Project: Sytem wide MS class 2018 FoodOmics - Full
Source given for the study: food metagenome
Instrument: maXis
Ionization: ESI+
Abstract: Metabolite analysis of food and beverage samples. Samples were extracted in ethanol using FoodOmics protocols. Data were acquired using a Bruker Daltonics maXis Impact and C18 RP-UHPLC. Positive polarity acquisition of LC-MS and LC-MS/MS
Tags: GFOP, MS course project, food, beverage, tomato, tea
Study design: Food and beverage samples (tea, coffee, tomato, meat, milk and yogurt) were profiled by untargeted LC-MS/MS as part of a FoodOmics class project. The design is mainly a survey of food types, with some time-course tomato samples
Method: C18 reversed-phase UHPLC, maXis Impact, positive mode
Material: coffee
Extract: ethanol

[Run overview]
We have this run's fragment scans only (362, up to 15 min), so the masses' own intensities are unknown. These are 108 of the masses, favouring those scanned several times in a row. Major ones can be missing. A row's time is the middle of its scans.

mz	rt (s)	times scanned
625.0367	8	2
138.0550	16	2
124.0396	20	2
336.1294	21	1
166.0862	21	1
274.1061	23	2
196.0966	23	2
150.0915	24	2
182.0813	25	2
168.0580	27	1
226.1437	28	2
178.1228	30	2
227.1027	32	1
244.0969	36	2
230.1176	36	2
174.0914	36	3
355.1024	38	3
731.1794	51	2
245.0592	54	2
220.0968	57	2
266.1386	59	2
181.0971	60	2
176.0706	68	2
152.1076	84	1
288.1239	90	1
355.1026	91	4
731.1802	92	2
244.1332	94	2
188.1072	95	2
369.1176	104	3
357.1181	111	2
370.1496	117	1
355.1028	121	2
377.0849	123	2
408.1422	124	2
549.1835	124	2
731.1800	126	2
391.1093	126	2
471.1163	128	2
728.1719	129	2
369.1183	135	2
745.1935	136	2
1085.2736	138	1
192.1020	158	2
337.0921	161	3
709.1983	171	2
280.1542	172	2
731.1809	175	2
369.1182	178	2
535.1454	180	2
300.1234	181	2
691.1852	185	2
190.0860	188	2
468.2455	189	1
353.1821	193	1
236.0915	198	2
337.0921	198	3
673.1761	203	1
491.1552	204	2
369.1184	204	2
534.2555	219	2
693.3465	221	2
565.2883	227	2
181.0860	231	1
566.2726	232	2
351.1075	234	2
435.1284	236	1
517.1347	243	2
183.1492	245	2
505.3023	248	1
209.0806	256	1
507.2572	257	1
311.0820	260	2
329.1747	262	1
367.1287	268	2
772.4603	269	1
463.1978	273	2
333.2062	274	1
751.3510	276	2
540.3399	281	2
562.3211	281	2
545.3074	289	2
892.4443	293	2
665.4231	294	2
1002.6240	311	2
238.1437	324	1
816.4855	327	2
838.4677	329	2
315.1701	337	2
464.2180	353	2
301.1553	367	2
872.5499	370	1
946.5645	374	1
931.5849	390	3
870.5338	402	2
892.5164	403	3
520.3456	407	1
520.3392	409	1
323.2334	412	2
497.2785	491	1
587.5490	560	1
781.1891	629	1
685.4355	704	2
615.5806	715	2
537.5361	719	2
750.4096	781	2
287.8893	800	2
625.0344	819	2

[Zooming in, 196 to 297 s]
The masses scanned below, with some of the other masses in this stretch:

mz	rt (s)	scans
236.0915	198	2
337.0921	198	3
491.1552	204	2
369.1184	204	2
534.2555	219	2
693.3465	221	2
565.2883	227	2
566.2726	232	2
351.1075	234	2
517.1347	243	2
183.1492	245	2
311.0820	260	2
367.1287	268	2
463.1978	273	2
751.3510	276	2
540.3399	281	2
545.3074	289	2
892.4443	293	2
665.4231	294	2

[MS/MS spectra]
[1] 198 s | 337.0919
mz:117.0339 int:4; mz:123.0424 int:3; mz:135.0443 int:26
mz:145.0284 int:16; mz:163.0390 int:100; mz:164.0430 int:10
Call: C16H17O8+; most likely C16H16O8 as [M+H]+. No structure assigned. Class: Cinnamic acids and derivatives.
Peaks: 117.0339 = C8H5O+; 135.0443 = C8H7O2+; 145.0284 = C9H5O2+; 163.0390 = C9H7O3+
Candidates for C16H16O8 [M+H]+, with the chance of each: 0.14 Dactylifric acid, O=C(C=Cc1ccc(O)c(O)c1)OC1C=C(C(=O)O)CC(O)C1O; 0.09 3-Caffeoylquinic acid lactone, O=C(C=Cc1ccc(O)c(O)c1)OC1CC2(O)CC(OC2=O)C1O; 0.07 4-o-caffeoylshikimic acid, O=C(C=Cc1ccc(O)c(O)c1)OC1C(O)C=C(C(=O)O)CC1O; 0.05 O=C(C=Cc1ccc(O)c(O)c1)OC12CC(O)C(O)C(C1)OC2=O; 0.65 not listed

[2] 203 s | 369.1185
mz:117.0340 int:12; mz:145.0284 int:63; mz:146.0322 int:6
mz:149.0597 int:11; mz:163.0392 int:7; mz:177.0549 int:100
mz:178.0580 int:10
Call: [M+H]+ of C17H20O9: 3-O-Feruloylquinic acid, COc1cc(C=CC(=O)OC2CC(O)(C(=O)O)CC(O)C2O)ccc1O, or an isomer much like it.
Peaks: 117.0340 = C8H5O+; 145.0284 = C9H5O2+; 149.0597 = C9H9O2+; 163.0392 = C9H7O3+; 177.0549 = C10H9O3+
Candidates for C17H20O9 [M+H]+, with the chance of each: 0.35 3-O-Feruloylquinic acid, COc1cc(C=CC(=O)OC2CC(O)(C(=O)O)CC(O)C2O)ccc1O; 0.08 COc1ccc(C=CC(=O)OC2CC(O)(C(=O)O)CC(O)C2O)cc1O; 0.04 4-Feruloylquinic acid, COc1cc(C=CC(=O)OC2C(O)CC(O)(C(=O)O)CC2O)ccc1O; 0.53 not listed

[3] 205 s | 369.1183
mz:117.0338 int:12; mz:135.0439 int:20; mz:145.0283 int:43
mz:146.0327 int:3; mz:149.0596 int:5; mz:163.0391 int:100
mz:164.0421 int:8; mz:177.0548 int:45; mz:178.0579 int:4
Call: [M+H]+ of C17H20O9: 3-O-Feruloylquinic acid, COc1cc(C=CC(=O)OC2CC(O)(C(=O)O)CC(O)C2O)ccc1O, or an isomer much like it. Class: Organooxygen compounds.
Peaks: 117.0338 = C8H5O+; 135.0439 = C8H7O2+; 145.0283 = C9H5O2+; 149.0596 = C9H9O2+; 163.0391 = C9H7O3+; 177.0548 = C10H9O3+
Candidates for C17H20O9 [M+H]+, with the chance of each: 0.34 3-O-Feruloylquinic acid, COc1cc(C=CC(=O)OC2CC(O)(C(=O)O)CC(O)C2O)ccc1O; 0.08 COc1ccc(C=CC(=O)OC2CC(O)(C(=O)O)CC(O)C2O)cc1O; 0.04 4-Feruloylquinic acid, COc1cc(C=CC(=O)OC2C(O)CC(O)(C(=O)O)CC2O)ccc1O; 0.54 not listed

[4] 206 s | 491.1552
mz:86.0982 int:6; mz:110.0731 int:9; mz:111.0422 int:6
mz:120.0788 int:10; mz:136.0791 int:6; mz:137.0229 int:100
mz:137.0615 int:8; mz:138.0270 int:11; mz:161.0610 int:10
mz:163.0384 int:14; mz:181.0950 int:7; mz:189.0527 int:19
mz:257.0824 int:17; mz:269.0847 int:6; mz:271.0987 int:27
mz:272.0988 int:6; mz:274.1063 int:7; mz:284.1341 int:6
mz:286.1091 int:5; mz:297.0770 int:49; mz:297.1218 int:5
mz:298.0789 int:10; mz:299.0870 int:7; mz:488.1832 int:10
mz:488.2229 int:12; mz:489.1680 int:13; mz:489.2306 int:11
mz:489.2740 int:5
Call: Composition C24H27O11+; not identified further.
Peaks: 137.0229 = C7H5O3+; 163.0384 = C9H7O3+; 297.0770 = C17H13O5+

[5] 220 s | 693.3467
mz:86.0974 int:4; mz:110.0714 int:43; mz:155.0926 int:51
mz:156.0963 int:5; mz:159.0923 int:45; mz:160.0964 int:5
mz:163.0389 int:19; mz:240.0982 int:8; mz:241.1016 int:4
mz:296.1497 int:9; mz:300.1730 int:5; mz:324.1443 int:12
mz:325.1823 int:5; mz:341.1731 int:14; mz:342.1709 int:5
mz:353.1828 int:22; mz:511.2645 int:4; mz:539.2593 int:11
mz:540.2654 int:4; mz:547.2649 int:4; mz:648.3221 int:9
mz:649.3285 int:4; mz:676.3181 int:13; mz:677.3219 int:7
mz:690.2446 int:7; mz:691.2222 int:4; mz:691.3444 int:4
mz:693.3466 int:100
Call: C33H45N10O7+; most likely C33H44N10O7 as [M+H]+. No structure assigned.
Peaks: 86.0974 = C5H12N+; 110.0714 = C5H8N3+; 155.0926 = C6H11N4O+; 159.0923 = C10H11N2+; 163.0389 = C9H7O3+; 240.0982 = C10H14N3O4+; 325.1823 = C10H25N6O6+; 341.1731 = C17H21N6O2+; 511.2645 = C21H35N8O7+; 676.3181 = C33H42N9O7+ loss of NH3; 693.3466 = precursor

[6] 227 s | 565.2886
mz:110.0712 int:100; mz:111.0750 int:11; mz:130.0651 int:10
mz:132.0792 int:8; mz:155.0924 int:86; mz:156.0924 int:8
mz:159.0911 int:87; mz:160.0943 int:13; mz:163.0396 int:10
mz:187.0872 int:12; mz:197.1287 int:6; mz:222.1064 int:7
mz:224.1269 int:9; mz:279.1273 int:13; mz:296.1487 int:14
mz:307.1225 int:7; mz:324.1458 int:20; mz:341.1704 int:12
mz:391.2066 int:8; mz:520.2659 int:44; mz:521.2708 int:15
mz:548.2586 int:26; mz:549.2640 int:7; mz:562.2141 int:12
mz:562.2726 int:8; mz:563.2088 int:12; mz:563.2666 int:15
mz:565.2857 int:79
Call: C28H37N8O5+; most likely C28H36N8O5 as [M+H]+. No structure assigned. Class: Polypeptides.
Peaks: 110.0712 = C5H8N3+; 130.0651 = C9H8N+; 155.0924 = C6H11N4O+; 159.0911 = C10H11N2+; 163.0396 = C9H7O3+; 187.0872 = C11H11N2O+; 197.1287 = C10H17N2O2+; 296.1487 = C15H22NO5+; 307.1225 = C22H15N2+; 324.1458 = C17H18N5O2+; 341.1704 = C14H23N5O5+•; 520.2659 = C27H34N7O4+ loss of CH3NO; 565.2857 = precursor
Candidates for C28H36N8O5 [M+H]+, with the chance of each: 0.12 CC(C)CC(NC(=O)C1CCC(=O)N1)C(=O)NC(Cc1c[nH]c2ccccc12)C(=O)NC(Cc1cnc[nH]1)C(N)=O (in silico); 0.06 CCC(C)C(NC(=O)C1CCC(=O)N1)C(=O)NC(Cc1c[nH]c2ccccc12)C(=O)NC(Cc1cnc[nH]1)C(N)=O (in silico); 0.82 not listed

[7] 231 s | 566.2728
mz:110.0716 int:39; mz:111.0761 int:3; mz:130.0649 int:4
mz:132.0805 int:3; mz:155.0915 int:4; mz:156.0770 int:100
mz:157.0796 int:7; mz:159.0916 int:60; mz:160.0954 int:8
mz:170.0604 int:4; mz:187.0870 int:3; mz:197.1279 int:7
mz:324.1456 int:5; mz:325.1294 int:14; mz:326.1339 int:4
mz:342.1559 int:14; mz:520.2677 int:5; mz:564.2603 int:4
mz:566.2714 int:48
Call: C28H36N7O6+; most likely C28H35N7O6 as [M+H]+. No structure assigned. Class: Polypeptides.
Peaks: 110.0716 = C5H8N3+; 156.0770 = C6H10N3O2+; 159.0916 = C10H11N2+; 197.1279 = C10H17N2O2+; 325.1294 = C17H17N4O3+; 342.1559 = C17H20N5O3+; 520.2677 = C27H34N7O4+ loss of CH2O2; 566.2714 = precursor
Candidates for C28H35N7O6 [M+H]+, with the chance of each: 0.16 CCC(C)C(NC(=O)C1CCC(=O)N1)C(=O)NC(Cc1c[nH]c2ccccc12)C(=O)NC(Cc1cnc[nH]1)C(=O)O (in silico); 0.06 CC(C)CC(NC(=O)C1CCC(=O)N1)C(=O)NC(Cc1c[nH]c2ccccc12)C(=O)NC(Cc1cnc[nH]1)C(=O)O (in silico); 0.78 not listed

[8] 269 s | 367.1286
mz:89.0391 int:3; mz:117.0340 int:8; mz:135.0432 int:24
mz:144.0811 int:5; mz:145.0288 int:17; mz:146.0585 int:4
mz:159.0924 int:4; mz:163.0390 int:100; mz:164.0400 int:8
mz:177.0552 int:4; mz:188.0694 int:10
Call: C20H18N2O5, [M+H]+: N-Caffeoyltryptophan or an isomer (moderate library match). O=C(C=Cc1ccc(O)c(O)c1)NC(Cc1c[nH]c2ccccc12)C(=O)O.
Peaks: 89.0391 = C7H5+; 117.0340 = C8H5O+; 135.0432 = C8H7O2+; 144.0811 = C10H10N+; 145.0288 = C9H5O2+; 159.0924 = C10H11N2+; 163.0390 = C9H7O3+

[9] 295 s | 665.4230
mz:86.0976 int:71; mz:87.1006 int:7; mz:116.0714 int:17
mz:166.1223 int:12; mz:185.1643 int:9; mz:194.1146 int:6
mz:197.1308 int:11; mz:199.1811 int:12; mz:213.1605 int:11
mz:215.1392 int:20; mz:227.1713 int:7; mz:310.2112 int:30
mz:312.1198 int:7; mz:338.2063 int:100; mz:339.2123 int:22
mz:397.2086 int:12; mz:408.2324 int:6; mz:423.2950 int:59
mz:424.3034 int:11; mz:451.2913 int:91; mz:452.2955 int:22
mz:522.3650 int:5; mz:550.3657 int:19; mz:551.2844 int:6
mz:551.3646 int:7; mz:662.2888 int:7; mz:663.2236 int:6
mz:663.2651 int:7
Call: C33H57N6O8+; most likely C33H56N6O8 as [M+H]+. No structure assigned.
Peaks: 116.0714 = C5H10NO2+; 166.1223 = C10H16NO+; 185.1643 = C10H21N2O+; 199.1811 = C11H23N2O+; 213.1605 = C11H21N2O2+; 215.1392 = C10H19N2O3+; 312.1198 = C13H18N3O6+; 397.2086 = C18H29N4O6+; 423.2950 = C21H43O8+; 451.2913 = C23H39N4O5+; 522.3650 = C27H48N5O5+; 551.2844 = C25H39N6O8+

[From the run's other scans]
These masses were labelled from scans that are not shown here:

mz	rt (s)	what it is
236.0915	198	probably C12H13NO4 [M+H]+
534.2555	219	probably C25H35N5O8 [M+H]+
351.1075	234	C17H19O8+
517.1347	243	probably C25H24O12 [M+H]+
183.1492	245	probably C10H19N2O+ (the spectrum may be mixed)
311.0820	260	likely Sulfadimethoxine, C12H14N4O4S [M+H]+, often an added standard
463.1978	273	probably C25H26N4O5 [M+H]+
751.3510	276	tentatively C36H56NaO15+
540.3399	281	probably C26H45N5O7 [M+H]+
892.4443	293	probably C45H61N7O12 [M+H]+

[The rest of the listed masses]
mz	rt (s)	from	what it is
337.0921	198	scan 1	probably C16H16O8 [M+H]+
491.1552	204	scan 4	C24H27O11+
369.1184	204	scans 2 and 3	3-O-Feruloylquinic acid or an isomer, C17H20O9 [M+H]+
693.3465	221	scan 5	probably C33H44N10O7 [M+H]+
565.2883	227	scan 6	probably C28H36N8O5 [M+H]+
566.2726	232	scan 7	probably C28H35N7O6 [M+H]+
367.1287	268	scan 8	tentatively N-Caffeoyltryptophan or an isomer, C20H18N2O5 [M+H]+
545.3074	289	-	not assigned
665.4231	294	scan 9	probably C33H56N6O8 [M+H]+